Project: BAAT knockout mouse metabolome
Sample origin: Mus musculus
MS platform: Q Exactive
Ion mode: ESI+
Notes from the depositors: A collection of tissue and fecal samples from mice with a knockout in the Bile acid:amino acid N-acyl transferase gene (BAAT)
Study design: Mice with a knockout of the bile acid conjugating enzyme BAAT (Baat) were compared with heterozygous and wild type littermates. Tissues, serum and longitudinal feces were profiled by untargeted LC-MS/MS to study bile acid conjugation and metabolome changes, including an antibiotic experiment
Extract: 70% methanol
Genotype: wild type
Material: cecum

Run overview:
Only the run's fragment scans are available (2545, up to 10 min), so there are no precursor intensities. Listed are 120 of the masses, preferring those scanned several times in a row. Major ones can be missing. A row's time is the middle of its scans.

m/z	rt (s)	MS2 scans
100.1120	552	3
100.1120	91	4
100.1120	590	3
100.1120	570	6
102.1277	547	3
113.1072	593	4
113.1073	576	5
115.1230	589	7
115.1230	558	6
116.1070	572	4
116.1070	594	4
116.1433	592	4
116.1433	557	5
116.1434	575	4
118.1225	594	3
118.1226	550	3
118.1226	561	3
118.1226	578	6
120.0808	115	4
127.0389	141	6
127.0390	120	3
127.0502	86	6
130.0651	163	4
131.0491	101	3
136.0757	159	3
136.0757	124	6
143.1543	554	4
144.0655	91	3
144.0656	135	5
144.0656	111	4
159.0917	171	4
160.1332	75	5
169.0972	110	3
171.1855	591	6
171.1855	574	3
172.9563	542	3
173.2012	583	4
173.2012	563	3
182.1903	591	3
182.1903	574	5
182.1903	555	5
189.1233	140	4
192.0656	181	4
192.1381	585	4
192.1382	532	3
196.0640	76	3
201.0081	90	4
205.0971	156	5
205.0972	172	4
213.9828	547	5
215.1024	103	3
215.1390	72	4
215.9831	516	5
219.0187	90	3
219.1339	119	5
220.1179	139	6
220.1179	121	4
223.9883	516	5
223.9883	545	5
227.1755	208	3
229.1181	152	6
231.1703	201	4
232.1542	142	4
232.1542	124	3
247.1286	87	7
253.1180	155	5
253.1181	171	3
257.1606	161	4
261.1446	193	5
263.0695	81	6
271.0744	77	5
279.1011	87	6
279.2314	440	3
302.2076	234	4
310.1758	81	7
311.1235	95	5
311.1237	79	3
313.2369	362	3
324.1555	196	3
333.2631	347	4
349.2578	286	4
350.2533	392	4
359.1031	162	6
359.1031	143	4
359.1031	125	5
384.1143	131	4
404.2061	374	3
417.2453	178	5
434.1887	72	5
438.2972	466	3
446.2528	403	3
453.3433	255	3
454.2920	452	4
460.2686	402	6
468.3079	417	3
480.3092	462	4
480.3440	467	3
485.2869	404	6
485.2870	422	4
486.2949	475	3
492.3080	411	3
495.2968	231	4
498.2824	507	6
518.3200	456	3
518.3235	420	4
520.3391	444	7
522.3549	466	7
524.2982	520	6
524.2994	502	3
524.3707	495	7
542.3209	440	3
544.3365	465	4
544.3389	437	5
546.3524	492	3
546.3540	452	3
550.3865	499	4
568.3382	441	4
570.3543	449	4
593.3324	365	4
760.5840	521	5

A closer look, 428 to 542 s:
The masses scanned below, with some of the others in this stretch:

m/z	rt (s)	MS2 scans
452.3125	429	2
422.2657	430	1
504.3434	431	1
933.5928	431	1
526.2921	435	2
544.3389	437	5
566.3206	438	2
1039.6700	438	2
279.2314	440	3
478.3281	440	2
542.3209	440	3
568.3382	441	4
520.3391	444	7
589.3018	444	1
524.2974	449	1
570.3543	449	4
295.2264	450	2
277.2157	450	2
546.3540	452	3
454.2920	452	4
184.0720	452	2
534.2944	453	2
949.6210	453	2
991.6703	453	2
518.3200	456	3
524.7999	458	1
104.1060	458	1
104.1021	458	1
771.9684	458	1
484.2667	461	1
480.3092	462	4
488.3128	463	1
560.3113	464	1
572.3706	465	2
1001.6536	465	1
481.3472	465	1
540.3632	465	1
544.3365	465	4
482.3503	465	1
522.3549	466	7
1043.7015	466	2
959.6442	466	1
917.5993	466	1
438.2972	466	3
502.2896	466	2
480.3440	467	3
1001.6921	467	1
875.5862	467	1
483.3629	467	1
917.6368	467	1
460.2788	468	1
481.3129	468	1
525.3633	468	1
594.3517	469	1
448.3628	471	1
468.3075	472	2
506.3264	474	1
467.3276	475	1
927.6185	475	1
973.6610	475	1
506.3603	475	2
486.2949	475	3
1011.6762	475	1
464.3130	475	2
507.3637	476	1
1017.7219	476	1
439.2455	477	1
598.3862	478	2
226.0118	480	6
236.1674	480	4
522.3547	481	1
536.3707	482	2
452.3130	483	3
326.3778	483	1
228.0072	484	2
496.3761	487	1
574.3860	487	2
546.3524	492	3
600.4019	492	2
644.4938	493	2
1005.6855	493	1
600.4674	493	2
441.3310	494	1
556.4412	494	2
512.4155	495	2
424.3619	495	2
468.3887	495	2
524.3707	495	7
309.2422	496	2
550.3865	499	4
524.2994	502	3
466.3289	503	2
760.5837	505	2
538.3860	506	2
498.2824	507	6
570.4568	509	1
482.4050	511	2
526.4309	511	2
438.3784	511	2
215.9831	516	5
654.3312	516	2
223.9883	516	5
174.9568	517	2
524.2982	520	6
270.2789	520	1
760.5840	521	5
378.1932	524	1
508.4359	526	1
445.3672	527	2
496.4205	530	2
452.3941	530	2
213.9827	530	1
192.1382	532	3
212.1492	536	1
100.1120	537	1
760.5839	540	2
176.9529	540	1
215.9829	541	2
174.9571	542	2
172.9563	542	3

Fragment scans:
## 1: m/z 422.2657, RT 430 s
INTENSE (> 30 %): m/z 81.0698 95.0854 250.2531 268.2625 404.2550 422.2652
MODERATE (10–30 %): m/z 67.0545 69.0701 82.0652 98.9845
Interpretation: Best ion formula, uncertain: C20H41NO6P+. Confidence 0.69.
Peaks:
  422.2652 C20H41NO6P+ (precursor)
  404.2550 C20H39NO5P+ (H2O lost)
  268.2625 C17H34NO+
  250.2531 C17H32N+
  98.9845 H4O4P+
  95.0854 C7H11+
  82.0652 C5H8N+
  81.0698 C6H9+
  69.0701 C5H9+
  67.0545 C5H7+

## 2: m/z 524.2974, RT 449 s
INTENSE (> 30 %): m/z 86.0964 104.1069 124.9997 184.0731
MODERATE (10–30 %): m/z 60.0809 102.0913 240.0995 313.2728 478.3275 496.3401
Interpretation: Tentatively the lipid PC 16:1;O (C24H46NO9P, [M+H]+). Confidence 0.70.
Peaks:
  313.2728 C19H37O3+
  240.0995 C8H19NO5P+
  184.0731 C5H15NO4P+
  124.9997 C2H6O4P+
  104.1069 C5H14NO+
  102.0913 C5H12NO+
  86.0964 C5H12N+
  60.0809 C3H10N+

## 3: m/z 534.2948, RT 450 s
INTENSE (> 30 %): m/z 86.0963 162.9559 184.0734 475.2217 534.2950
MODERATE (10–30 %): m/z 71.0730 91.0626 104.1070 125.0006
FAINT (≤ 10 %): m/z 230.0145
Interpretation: Ion C24H50KNO7P+, likely [M+K]+ of C24H50NO7P; structure open. Confidence 0.96.
Peaks:
  534.2950 C24H50KNO7P+ (precursor)
  475.2217 C21H41KO7P+ (C3H9N lost)
  162.9559 C2H5KO4P+
  104.1070 C5H14NO+
  86.0963 C5H12N+

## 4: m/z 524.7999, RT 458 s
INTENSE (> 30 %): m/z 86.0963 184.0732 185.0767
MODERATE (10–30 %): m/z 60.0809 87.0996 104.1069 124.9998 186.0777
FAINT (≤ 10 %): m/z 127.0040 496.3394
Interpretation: Low-mass fragments fit 104.1069 C5H14NO+, 86.0963 C5H12N+, 60.0809 C3H10N+. Possible markers: 104.1069 (choline).

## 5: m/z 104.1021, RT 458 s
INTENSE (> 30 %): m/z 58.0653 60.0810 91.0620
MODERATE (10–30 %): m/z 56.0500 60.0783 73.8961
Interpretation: No confident match or formula.

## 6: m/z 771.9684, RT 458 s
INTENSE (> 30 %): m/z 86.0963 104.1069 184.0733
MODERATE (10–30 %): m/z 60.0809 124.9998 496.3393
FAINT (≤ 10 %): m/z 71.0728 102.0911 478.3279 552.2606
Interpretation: Low-mass fragments fit 104.1069 C5H14NO+, 86.0963 C5H12N+, 60.0809 C3H10N+. Possible markers: 104.1069 (choline).

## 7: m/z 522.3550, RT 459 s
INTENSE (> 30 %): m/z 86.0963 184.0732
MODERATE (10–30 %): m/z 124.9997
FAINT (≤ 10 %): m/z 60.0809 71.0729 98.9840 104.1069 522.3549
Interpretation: Fragments are those of a lysophosphatidylcholine. Mass fits LPC 18:1, C26H52NO7P, as [M+H]+.
Peaks:
  522.3549 C26H53NO7P+ (precursor)
  184.0732 C5H15NO4P+
  124.9997 C2H6O4P+
  86.0963 C5H12N+
  60.0809 C3H10N+

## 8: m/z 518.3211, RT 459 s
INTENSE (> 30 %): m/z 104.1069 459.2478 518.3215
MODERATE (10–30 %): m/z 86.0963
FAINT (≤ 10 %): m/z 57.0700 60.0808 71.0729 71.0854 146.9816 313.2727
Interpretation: Elutes with scan 3, and together they fit one molecule, C24H50NO7P, as [M+K]+ there and [M+Na]+ here. [M+Na]+ of LPC 16:0, C24H50NO7P; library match, given at the level the spectrum supports. The spectrum gives chain length, not branching or attachment site.
Peaks:
  518.3215 C24H50NNaO7P+ (precursor)
  459.2478 C21H41NaO7P+ (C3H9N lost)
  313.2727 C19H37O3+
  146.9816 C2H5NaO4P+
  104.1069 C5H14NO+
  86.0963 C5H12N+
  71.0854 C5H11+
  60.0808 C3H10N+
  57.0700 C4H9+

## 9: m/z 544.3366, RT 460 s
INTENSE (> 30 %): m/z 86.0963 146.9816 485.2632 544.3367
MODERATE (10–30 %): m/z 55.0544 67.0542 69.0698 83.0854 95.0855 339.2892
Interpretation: Elutes with scan 7, and together they fit one molecule, C26H52NO7P, as [M+H]+ there and [M+Na]+ here. Probably LPC 18:1, C26H52NO7P, as [M+Na]+. Confidence 0.89.
Peaks:
  544.3367 C26H52NNaO7P+ (precursor)
  485.2632 C23H43NaO7P+ (C3H9N lost)
  339.2892 C21H39O3+
  146.9816 C2H5NaO4P+
  95.0855 C7H11+
  86.0963 C5H12N+
  83.0854 C6H11+
  69.0698 C5H9+
  67.0542 C5H7+
  55.0544 C4H7+

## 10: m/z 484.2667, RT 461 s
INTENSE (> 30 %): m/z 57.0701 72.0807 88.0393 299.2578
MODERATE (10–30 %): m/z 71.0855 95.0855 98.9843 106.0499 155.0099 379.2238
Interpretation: Tentatively the lipid LPS 15:0 (C21H42NO9P, [M+H]+). Confidence 0.59.
Peaks:
  379.2238 C18H36O6P+
  299.2578 C18H35O3+
  155.0099 C3H8O5P+
  106.0499 C3H8NO3+
  98.9843 H4O4P+
  95.0855 C7H11+
  88.0393 C3H6NO2+
  72.0807 C4H10N+
  71.0855 C5H11+
  57.0701 C4H9+

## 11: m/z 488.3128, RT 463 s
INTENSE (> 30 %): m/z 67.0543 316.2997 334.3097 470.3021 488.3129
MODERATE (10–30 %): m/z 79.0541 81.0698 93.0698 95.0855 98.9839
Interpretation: Ion C25H47NO6P+, likely [M+H]+ of C25H46NO6P; structure open. Confidence 0.84.
Candidates for C25H46NO6P [M+H]+, with the chance of each:
  CCCCCC=CCC=CCC=CCC=CCCCCNCCOP(=O)(O)OCC(O)CO (in silico) (14%)
  CCCCCC=CCC=CCCCCCCCCC#COCC(O)COP(=O)(O)OCCN (6%)
  none of these (80%)
Peaks:
  488.3129 C25H47NO6P+ (precursor)
  470.3021 C25H45NO5P+ (H2O lost)
  334.3097 C22H40NO+
  316.2997 C22H38N+
  98.9839 H4O4P+
  95.0855 C7H11+
  93.0698 C7H9+
  81.0698 C6H9+
  79.0541 C6H7+
  67.0543 C5H7+

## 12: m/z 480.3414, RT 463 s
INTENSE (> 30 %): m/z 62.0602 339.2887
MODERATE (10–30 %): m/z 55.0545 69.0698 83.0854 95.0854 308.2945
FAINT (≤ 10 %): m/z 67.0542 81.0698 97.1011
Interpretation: Low-mass fragments fit 97.1011 C7H13+, 95.0854 C7H11+, 83.0854 C6H11+, 81.0698 C6H9+, 69.0698 C5H9+, 67.0542 C5H7+, 62.0602 C2H8NO+, 55.0545 C4H7+. Ranked ion formulas (unconfirmed): C26H46N3O5+, score 0.22.

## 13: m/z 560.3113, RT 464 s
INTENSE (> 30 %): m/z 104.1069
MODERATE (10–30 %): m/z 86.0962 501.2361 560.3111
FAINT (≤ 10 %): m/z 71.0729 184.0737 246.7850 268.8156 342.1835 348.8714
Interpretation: Comes out with scan 7, and together they fit one molecule, C26H52NO7P, as [M+H]+ there and [M+K]+ here. Probably LPC 18:1, C26H52NO7P, as [M+K]+. Confidence 0.88.
Peaks:
  560.3111 C26H52KNO7P+ (precursor)
  501.2361 C23H43KO7P+ (C3H9N lost)
  104.1069 C5H14NO+
  86.0962 C5H12N+

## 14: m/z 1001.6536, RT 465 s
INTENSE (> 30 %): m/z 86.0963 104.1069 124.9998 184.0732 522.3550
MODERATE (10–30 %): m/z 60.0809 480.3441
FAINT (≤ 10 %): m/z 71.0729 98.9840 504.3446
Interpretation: Low-mass fragments fit 104.1069 C5H14NO+, 86.0963 C5H12N+, 60.0809 C3H10N+. Possible markers: 104.1069 (choline).

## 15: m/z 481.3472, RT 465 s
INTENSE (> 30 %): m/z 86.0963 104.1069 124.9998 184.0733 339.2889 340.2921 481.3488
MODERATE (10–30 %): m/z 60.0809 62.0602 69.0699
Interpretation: Probably LPC O-16:1, C24H50NO6P, as [M+H]+. What was isolated is the M+1 isotope of that ion. Confidence 0.75.

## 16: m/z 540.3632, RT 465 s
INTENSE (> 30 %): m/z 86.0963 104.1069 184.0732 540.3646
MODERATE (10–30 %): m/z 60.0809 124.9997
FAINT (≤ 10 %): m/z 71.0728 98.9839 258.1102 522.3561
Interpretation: Ion C26H55NO8P+, likely [M+H]+ of C26H54NO8P; structure open. Confidence 0.95.
Peaks:
  540.3646 C26H55NO8P+ (precursor)
  522.3561 C26H53NO7P+ (H2O lost)
  184.0732 C5H15NO4P+
  124.9997 C2H6O4P+
  104.1069 C5H14NO+
  86.0963 C5H12N+
  60.0809 C3H10N+

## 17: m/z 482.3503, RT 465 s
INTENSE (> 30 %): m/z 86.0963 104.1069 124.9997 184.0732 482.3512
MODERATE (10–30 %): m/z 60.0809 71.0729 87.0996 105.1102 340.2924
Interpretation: Low-mass fragments fit 104.1069 C5H14NO+, 86.0963 C5H12N+, 60.0809 C3H10N+. Possible markers: 104.1069 (choline).

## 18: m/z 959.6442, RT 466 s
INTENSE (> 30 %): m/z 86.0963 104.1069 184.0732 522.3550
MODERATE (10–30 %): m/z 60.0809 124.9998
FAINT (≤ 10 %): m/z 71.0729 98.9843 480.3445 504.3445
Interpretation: Low-mass fragments fit 104.1069 C5H14NO+, 86.0963 C5H12N+, 60.0809 C3H10N+. Possible markers: 104.1069 (choline).

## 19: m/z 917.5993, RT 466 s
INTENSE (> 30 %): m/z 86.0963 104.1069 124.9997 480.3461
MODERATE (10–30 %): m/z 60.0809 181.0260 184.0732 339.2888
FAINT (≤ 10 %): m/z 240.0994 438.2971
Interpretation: Low-mass fragments fit 104.1069 C5H14NO+, 86.0963 C5H12N+, 60.0809 C3H10N+. Possible markers: 104.1069 (choline).

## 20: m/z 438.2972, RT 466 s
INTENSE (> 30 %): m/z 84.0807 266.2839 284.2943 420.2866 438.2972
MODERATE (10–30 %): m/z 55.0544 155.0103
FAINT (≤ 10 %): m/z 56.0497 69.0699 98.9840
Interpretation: Tentative: LPE O-16:1 (C21H44NO6P, [M+H]+).
Peaks:
  438.2972 C21H45NO6P+ (precursor)
  420.2866 C21H43NO5P+ (H2O lost)
  284.2943 C18H38NO+
  266.2839 C18H36N+
  155.0103 C3H8O5P+
  98.9840 H4O4P+
  84.0807 C5H10N+

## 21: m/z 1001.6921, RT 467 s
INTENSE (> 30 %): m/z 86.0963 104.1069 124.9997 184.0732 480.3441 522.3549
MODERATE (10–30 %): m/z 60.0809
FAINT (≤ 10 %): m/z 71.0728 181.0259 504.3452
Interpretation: Low-mass fragments fit 104.1069 C5H14NO+, 86.0963 C5H12N+, 60.0809 C3H10N+. Possible markers: 104.1069 (choline).

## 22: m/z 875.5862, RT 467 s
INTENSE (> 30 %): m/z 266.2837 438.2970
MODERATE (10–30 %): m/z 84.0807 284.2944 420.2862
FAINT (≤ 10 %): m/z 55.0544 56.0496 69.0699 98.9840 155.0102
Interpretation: Comes out with scan 20, and the two masses fit one molecule, C21H44NO6P, as [M+H]+ there and [2M+H]+ here. So this ion is probably C42H89N2O12P2+.
Peaks:
  438.2970 C21H45NO6P+
  420.2862 C21H43NO5P+
  284.2944 C18H38NO+
  266.2837 C18H36N+
  155.0102 C3H8O5P+
  98.9840 H4O4P+
  84.0807 C5H10N+
  69.0699 C5H9+
  56.0496 C3H6N+
  55.0544 C4H7+

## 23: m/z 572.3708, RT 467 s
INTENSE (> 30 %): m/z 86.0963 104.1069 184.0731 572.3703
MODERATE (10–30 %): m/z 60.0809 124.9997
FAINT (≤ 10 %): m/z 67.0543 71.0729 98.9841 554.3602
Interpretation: Level 3: LPC 22:4 | C30H54NO7P | [M+H]+.
Peaks:
  572.3703 C30H55NO7P+ (precursor)
  554.3602 C30H53NO6P+ (H2O lost)
  184.0731 C5H15NO4P+
  124.9997 C2H6O4P+
  104.1069 C5H14NO+
  86.0963 C5H12N+
  60.0809 C3H10N+

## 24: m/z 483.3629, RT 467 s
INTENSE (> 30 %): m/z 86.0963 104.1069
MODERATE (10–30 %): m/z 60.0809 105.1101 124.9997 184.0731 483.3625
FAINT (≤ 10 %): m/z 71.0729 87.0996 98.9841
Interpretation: Probably LPC O-16:0, C24H52NO6P, as [M+H]+. What was isolated is the M+1 isotope of that ion. Confidence 0.85.

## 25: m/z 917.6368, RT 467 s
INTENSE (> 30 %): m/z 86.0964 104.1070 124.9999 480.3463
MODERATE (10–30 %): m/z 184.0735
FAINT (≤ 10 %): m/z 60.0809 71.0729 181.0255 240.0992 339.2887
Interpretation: Low-mass fragments fit 104.1070 C5H14NO+, 86.0964 C5H12N+, 60.0809 C3H10N+. Possible markers: 104.1070 (choline).

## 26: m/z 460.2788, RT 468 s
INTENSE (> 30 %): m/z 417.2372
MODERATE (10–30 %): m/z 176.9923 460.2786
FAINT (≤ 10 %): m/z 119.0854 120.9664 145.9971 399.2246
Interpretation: Appears at about the same time as scan 20, and the two masses fit one molecule, C21H44NO6P, as [M+H]+ there and [M+Na]+ here. Tentatively the lipid LPE O-16:1 (C21H44NO6P, [M+Na]+). Confidence 0.54.
Peaks:
  460.2786 C21H44NNaO6P+ (precursor)
  417.2372 C19H39NaO6P+ (C2H5N lost)
  176.9923 C3H7NaO5P+

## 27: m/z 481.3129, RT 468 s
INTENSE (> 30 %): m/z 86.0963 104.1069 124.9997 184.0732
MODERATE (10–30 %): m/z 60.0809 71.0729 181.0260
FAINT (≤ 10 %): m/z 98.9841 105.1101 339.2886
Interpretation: The ion is C23H47NO7P+. What was isolated is the M+1 isotope of that ion. Confidence 0.98.

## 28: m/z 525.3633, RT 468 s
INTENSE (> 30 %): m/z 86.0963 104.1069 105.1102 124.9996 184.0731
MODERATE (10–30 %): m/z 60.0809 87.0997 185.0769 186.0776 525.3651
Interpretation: Low-mass fragments fit 104.1069 C5H14NO+, 86.0963 C5H12N+, 60.0809 C3H10N+. Possible markers: 104.1069 (choline).

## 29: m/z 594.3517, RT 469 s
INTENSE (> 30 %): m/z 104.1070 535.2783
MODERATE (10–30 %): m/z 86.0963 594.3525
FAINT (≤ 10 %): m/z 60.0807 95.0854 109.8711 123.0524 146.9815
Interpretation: Appears at about the same time as scan 23, and the two masses fit one molecule, C30H54NO7P, as [M+H]+ there and [M+Na]+ here. Tentatively the lipid LPC 22:4 (C30H54NO7P, [M+Na]+). Confidence 0.62.
Peaks:
  594.3525 C30H54NNaO7P+ (precursor)
  535.2783 C27H45NaO7P+ (C3H9N lost)
  146.9815 C2H5NaO4P+
  104.1070 C5H14NO+
  86.0963 C5H12N+

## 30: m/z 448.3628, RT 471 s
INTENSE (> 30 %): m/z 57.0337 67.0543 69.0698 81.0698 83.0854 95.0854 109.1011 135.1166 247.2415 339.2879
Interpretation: [M+NH4]+ of C24H46O6; a weak lead is Diglyceryl monooleate, CCCCCCCCC=CCCCCCCCC(=O)OCC(O)COCC(O)CO or something close to it. Confidence 0.51.
Candidates for C24H46O6 [M+NH4]+, with the chance of each:
  Diglyceryl monooleate, CCCCCCCCC=CCCCCCCCC(=O)OCC(O)COCC(O)CO (28%)
  [2-(2,3-dihydroxypropoxy)-3-hydroxypropyl] octadec-9-enoate, CCCCCCCCC=CCCCCCCCC(=O)OCC(CO)OCC(O)CO (9%)
  CCCCCCCCC=CCCCCCCCC(=O)OC(CO)COCC(O)CO (6%)
  none of these (57%)
Peaks:
  339.2879 C21H39O3+
  135.1166 C10H15+
  109.1011 C8H13+
  95.0854 C7H11+
  83.0854 C6H11+
  81.0698 C6H9+
  69.0698 C5H9+
  67.0543 C5H7+
  57.0337 C3H5O+

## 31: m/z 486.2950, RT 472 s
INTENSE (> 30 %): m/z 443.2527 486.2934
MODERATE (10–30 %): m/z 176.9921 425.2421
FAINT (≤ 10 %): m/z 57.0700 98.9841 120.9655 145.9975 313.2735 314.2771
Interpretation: Probably LPE O-18:2, C23H46NO6P, as [M+Na]+. Confidence 0.84.
Peaks:
  486.2934 C23H46NNaO6P+ (precursor)
  443.2527 C21H41NaO6P+ (C2H5N lost)
  425.2421 C21H39NaO5P+ (C2H7NO lost)
  313.2735 C19H37O3+
  176.9921 C3H7NaO5P+
  145.9975 C2H6NNaO3P+
  57.0700 C4H9+

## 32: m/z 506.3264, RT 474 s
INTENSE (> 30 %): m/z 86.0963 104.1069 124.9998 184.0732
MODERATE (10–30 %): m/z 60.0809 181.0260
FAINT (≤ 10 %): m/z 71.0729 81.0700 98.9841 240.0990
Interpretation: Ion C25H49NO7P+, likely [M+H]+ of C25H48NO7P; structure open. Confidence 0.97.
Peaks:
  240.0990 C8H19NO5P+
  184.0732 C5H15NO4P+
  181.0260 C5H10O5P+
  124.9998 C2H6O4P+
  104.1069 C5H14NO+
  98.9841 H4O4P+
  86.0963 C5H12N+
  60.0809 C3H10N+

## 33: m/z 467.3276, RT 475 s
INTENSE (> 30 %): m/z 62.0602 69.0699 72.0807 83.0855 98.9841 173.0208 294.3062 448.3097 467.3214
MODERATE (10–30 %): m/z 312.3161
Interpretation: Low-mass fragments fit 83.0855 C6H11+, 72.0807 C4H10N+, 69.0699 C5H9+, 62.0602 C2H8NO+.

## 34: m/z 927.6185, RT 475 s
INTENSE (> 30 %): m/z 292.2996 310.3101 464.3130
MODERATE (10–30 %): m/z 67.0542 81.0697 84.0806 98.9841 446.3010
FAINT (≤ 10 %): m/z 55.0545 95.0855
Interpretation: Elutes with scan 31, and together they fit one molecule, C23H46NO6P, as [M+Na]+ there and [2M+H]+ here. That would make the ion C46H93N2O12P2+.
Peaks:
  464.3130 C23H47NO6P+
  446.3010 C23H45NO5P+
  310.3101 C20H40NO+
  292.2996 C20H38N+
  98.9841 H4O4P+
  95.0855 C7H11+
  84.0806 C5H10N+
  81.0697 C6H9+
  67.0542 C5H7+
  55.0545 C4H7+

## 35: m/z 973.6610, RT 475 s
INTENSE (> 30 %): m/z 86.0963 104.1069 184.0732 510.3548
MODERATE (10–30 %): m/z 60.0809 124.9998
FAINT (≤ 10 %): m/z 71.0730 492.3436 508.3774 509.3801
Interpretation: Low-mass fragments fit 104.1069 C5H14NO+, 86.0963 C5H12N+, 60.0809 C3H10N+. Possible markers: 104.1069 (choline).

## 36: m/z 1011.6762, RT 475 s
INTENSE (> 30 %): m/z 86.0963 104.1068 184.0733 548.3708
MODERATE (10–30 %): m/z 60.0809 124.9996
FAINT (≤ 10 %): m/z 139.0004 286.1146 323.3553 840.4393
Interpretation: Low-mass fragments fit 104.1068 C5H14NO+, 86.0963 C5H12N+, 60.0809 C3H10N+. Possible markers: 104.1068 (choline).

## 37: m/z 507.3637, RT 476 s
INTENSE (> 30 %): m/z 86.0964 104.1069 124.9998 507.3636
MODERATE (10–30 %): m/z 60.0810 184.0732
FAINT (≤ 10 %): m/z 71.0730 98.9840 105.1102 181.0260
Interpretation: Probably LPC O-18:2, C26H52NO6P, as [M+H]+. What was isolated is the M+1 isotope of that ion. Confidence 0.84.

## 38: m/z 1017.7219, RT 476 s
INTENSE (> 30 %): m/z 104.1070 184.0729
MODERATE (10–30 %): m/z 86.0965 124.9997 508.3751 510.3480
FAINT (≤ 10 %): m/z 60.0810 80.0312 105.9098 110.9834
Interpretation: Low-mass fragments fit 104.1070 C5H14NO+, 86.0965 C5H12N+, 60.0810 C3H10N+. Possible markers: 104.1070 (choline).

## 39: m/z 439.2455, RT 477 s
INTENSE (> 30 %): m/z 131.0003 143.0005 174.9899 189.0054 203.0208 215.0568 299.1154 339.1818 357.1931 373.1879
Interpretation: Best ion formula, uncertain: C20H40O8P+. A better scan would help confirm this. Much of the strong signal is not assigned to this ion.

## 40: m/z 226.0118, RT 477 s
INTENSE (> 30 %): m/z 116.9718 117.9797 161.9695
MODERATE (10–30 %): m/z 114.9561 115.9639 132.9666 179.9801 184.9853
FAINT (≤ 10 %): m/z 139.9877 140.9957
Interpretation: Likely inorganic or metal-containing ion. Confidence 0.80.

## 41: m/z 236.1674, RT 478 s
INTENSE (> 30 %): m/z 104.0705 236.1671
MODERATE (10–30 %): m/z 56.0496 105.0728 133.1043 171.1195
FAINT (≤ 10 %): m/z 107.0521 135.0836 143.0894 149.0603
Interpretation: Ranked ion formulas (unconfirmed): C11H26NO2S+, score 0.78. Top candidate: [M+H]+ of C11H25NO2S. If C11H26NO2S+: fragments: 171.1195 C10H19S+, 143.0894 C8H15S+, 135.0836 C6H15OS+, 133.1043 C7H17S+, 107.0521 C4H11OS+, 104.0705 C4H10NO2+, 56.0496 C3H6N+.

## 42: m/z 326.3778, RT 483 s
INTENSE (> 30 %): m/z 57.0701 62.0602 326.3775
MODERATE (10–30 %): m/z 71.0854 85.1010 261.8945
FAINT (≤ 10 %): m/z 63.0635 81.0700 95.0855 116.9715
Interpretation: The ion is C22H48N+. A better scan would help confirm this.

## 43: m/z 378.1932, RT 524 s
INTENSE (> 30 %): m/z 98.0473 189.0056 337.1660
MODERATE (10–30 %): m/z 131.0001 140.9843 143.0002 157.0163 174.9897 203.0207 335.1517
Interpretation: Likely metal adduct ion. Confidence 0.69.

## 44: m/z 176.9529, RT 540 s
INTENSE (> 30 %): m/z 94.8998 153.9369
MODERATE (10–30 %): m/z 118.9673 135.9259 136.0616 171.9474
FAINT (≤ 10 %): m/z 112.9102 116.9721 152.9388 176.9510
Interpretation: Likely inorganic or metal-containing ion. Confidence 0.80.

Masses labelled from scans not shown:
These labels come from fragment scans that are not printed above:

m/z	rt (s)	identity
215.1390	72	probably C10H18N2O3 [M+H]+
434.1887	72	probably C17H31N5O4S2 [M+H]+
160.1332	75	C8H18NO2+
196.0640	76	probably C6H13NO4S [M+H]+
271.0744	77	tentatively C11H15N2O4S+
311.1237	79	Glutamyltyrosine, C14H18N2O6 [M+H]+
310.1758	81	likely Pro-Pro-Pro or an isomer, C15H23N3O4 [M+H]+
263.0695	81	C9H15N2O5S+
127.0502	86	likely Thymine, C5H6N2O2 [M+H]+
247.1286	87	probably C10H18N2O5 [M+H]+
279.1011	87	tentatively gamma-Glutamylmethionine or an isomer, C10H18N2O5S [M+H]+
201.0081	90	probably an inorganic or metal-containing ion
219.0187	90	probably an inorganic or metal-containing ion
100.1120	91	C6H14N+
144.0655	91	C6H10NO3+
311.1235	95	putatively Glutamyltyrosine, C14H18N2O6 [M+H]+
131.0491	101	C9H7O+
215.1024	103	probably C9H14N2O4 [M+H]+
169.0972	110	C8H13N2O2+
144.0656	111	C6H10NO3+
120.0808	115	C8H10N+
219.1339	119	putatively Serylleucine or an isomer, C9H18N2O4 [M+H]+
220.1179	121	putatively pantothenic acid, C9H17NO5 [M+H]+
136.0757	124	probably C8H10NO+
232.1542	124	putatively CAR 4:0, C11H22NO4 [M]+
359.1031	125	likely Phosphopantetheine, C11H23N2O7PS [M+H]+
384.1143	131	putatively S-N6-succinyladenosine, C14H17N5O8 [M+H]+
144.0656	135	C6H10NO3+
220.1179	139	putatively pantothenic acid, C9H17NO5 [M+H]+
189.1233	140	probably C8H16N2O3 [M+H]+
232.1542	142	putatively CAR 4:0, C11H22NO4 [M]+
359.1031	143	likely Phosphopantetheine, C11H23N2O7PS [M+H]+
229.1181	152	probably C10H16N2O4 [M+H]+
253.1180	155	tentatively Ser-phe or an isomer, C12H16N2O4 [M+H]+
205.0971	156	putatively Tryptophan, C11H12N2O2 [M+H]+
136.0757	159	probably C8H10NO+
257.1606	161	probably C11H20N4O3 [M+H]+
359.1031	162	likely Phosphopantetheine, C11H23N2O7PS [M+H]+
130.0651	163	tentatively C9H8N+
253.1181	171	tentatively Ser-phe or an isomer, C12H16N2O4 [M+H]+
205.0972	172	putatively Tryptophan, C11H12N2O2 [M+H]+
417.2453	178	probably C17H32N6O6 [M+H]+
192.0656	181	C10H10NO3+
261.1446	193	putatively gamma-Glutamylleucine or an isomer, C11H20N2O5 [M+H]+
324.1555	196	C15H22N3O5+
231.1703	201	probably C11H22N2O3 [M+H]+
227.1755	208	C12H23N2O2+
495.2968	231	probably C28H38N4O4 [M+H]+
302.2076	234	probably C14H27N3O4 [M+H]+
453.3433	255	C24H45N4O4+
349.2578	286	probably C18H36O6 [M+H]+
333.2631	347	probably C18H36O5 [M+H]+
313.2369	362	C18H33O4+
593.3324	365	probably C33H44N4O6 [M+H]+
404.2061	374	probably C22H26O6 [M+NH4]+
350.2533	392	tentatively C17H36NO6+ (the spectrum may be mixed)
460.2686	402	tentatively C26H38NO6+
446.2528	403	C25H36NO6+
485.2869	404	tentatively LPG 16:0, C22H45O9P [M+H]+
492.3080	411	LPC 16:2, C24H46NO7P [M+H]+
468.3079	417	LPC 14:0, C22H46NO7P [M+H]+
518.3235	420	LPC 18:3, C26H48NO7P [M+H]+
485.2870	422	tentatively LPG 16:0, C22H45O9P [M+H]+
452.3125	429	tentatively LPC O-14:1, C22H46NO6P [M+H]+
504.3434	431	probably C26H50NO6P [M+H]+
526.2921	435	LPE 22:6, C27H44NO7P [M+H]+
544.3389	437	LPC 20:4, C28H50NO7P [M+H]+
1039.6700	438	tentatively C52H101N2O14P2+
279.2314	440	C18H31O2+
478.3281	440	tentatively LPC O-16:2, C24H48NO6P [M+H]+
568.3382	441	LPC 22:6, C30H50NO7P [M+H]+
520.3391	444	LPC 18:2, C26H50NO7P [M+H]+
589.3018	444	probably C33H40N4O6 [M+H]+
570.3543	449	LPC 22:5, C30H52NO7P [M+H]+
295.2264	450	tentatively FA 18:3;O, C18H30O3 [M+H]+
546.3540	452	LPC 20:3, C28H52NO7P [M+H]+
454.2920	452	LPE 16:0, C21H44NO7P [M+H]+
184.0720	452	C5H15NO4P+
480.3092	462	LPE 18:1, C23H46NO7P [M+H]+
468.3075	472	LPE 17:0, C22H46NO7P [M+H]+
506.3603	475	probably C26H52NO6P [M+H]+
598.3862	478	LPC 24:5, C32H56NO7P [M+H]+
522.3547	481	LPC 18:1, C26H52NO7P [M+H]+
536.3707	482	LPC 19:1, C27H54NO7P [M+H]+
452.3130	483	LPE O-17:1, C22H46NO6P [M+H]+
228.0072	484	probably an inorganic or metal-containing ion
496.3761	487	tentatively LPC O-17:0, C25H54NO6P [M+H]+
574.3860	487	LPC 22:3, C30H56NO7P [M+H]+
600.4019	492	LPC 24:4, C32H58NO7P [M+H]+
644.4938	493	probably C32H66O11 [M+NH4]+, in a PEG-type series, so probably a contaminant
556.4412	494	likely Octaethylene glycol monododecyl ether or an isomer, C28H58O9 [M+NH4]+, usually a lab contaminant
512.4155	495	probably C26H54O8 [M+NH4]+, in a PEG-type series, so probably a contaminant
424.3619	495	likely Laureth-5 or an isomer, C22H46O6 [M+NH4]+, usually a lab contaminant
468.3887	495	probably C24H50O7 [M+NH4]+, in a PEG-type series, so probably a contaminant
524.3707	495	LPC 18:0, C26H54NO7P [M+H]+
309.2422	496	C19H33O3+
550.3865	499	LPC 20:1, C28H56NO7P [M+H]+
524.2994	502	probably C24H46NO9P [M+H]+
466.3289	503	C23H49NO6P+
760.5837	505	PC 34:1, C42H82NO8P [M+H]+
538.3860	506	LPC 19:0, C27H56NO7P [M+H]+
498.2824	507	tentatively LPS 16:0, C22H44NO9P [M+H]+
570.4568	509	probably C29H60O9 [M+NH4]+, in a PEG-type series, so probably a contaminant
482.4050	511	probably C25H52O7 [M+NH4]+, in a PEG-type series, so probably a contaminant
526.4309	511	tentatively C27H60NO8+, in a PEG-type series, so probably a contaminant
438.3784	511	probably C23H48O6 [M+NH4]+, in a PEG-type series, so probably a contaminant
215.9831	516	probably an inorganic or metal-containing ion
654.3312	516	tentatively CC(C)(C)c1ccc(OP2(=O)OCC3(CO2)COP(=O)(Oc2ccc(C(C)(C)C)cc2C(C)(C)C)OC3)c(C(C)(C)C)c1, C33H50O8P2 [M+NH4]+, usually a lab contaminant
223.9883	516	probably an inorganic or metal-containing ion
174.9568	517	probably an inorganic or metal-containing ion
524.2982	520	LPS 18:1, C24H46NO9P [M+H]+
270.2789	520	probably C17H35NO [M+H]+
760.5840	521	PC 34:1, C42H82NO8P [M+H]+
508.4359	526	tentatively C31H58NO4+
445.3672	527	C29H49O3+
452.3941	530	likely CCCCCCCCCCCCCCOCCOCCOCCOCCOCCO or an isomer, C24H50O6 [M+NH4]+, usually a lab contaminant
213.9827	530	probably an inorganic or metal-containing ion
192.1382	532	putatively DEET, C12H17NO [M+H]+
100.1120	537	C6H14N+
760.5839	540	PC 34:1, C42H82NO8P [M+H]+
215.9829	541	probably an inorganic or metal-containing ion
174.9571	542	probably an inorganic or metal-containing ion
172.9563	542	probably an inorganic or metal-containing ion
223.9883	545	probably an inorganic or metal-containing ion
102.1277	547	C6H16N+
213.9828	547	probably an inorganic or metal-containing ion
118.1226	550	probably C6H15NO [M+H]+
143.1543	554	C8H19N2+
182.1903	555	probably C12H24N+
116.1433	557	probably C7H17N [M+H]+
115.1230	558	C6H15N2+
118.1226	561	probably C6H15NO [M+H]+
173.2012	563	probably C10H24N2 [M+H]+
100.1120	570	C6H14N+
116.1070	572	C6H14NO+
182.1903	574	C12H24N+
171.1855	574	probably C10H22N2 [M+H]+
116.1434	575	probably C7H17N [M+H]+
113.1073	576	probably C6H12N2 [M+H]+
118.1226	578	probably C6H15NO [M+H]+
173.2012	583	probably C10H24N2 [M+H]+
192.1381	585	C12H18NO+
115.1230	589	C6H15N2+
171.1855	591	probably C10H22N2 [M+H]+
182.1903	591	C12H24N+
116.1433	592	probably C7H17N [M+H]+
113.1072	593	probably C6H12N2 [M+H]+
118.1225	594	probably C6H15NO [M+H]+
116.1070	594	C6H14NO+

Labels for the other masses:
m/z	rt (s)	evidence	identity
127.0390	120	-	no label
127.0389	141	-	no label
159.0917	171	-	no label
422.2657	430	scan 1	tentatively C20H41NO6P+
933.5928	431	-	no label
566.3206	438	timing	probably [M+Na]+ of the molecule that gives 544.3389 (LPC 20:4)
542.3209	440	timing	probably [M+Na]+ of the molecule that gives 520.3391 (LPC 18:2)
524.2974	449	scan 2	tentatively PC 16:1;O, C24H46NO9P [M+H]+
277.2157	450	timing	probably [M+H-H2O]+ of the molecule that gives 295.2264 (tentatively FA 18:3;O)
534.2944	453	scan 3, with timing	probably [M+K]+ of the molecule that gives 518.3200 (putatively LPC 16:0)
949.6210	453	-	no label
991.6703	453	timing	probably [2M+H]+ of the molecule that gives 518.3200 (putatively LPC 16:0)
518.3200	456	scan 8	putatively LPC 16:0, C24H50NO7P [M+Na]+
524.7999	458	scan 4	no label
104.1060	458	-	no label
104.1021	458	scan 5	no label
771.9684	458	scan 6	no label
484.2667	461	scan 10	tentatively LPS 15:0, C21H42NO9P [M+H]+
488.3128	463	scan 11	probably C25H46NO6P [M+H]+
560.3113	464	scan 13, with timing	probably [M+K]+ of the molecule that gives 522.3549 (LPC 18:1)
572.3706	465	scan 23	LPC 22:4, C30H54NO7P [M+H]+
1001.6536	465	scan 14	no label
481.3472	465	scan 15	perhaps an isotope peak of C24H51NO6P+
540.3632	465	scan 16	probably C26H54NO8P [M+H]+
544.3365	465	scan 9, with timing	probably [M+Na]+ of the molecule that gives 522.3549 (LPC 18:1)
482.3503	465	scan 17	no label
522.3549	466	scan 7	LPC 18:1, C26H52NO7P [M+H]+
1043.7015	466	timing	probably [2M+H]+ of the molecule that gives 522.3549 (LPC 18:1)
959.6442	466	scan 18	no label
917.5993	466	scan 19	no label
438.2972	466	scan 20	tentatively LPE O-16:1 or an isomer, C21H44NO6P [M+H]+
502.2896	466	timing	probably [M+Na]+ of the molecule that gives 480.3092 (LPE 18:1)
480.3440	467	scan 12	no label
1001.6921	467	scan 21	no label
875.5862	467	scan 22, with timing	probably [2M+H]+ of the molecule that gives 438.2972 (tentatively LPE O-16:1 or an isomer)
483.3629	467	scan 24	perhaps an isotope peak of C24H53NO6P+
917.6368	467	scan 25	no label
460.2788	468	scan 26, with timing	probably [M+Na]+ of the molecule that gives 438.2972 (tentatively LPE O-16:1 or an isomer)
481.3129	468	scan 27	perhaps an isotope peak of C23H47NO7P+
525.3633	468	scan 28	no label
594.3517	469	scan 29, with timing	probably [M+Na]+ of the molecule that gives 572.3706 (LPC 22:4)
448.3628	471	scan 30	tentatively Diglyceryl monooleate or an isomer, C24H46O6 [M+NH4]+
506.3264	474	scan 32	probably C25H48NO7P [M+H]+
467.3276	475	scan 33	no label
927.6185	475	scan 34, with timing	probably [2M+H]+ of the molecule that gives 486.2949 (likely LPE O-18:2)
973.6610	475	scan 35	no label
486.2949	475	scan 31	likely LPE O-18:2, C23H46NO6P [M+Na]+
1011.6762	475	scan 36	no label
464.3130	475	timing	probably [M+H]+ of the molecule that gives 486.2949 (likely LPE O-18:2)
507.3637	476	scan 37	perhaps an isotope peak of C26H53NO6P+
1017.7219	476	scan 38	no label
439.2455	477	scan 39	tentatively C20H40O8P+ (the spectrum may be mixed)
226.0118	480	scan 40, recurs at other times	probably an inorganic or metal-containing ion (perhaps background, or a peak's tail)
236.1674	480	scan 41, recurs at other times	no label (perhaps background, or a peak's tail)
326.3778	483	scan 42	probably C22H48N+
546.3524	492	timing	probably [M+Na]+ of the molecule that gives 524.3707 (LPC 18:0)
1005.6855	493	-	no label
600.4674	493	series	probably an ethoxylated polymer, in a series 44.026 Da apart in neutral mass
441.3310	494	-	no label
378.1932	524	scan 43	probably a metal adduct ion
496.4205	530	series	probably an ethoxylated polymer, in a series 44.026 Da apart in neutral mass
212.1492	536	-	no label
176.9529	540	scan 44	probably an inorganic or metal-containing ion
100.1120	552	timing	probably [M+H-H2O]+ of the molecule that gives 118.1226 (C6H15NO)
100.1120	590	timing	probably [M+H-H2O]+ of the molecule that gives 118.1225 (C6H15NO)

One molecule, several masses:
- At 437 s, 2 masses probably come from one molecule, LPC 20:4 (C28H50NO7P): 544.3389 [M+H]+ and 566.3206 [M+Na]+.
- At 444 s, 2 masses probably come from one molecule, LPC 18:2 (C26H50NO7P): 520.3391 [M+H]+ and 542.3209 [M+Na]+.
- At 450 s, 2 masses probably come from one molecule, tentatively FA 18:3;O (C18H30O3): 295.2264 [M+H]+ and 277.2157 [M+H-H2O]+.
- At 456 s, 3 masses probably come from one molecule, putatively LPC 16:0 (C24H50NO7P): 518.3200 [M+Na]+, 534.2944 [M+K]+ and 991.6703 [2M+H]+.
- At 462 s, 2 masses probably come from one molecule, LPE 18:1 (C23H46NO7P): 480.3092 [M+H]+ and 502.2896 [M+Na]+.
- At 465 s, 2 masses probably come from one molecule, LPC 22:4 (C30H54NO7P): 572.3706 [M+H]+ and 594.3517 [M+Na]+.
- At 466 s, 4 masses probably come from one molecule, LPC 18:1 (C26H52NO7P): 522.3549 [M+H]+, 544.3365 [M+Na]+, 560.3113 [M+K]+ and 1043.7015 [2M+H]+.
- At 466 s, 3 masses probably come from one molecule, tentatively LPE O-16:1 or an isomer (C21H44NO6P): 438.2972 [M+H]+, 460.2788 [M+Na]+ and 875.5862 [2M+H]+.
- At 475 s, 3 masses probably come from one molecule, likely LPE O-18:2 (C23H46NO6P): 486.2949 [M+Na]+, 464.3130 [M+H]+ and 927.6185 [2M+H]+.
- At 495 s, 2 masses probably come from one molecule, LPC 18:0 (C26H54NO7P): 524.3707 [M+H]+ and 546.3524 [M+Na]+.
- At 550 s, 2 masses probably come from one molecule, C6H15NO: 118.1226 [M+H]+ and 100.1120 [M+H-H2O]+.
- At 594 s, 2 masses probably come from one molecule, C6H15NO: 118.1225 [M+H]+ and 100.1120 [M+H-H2O]+.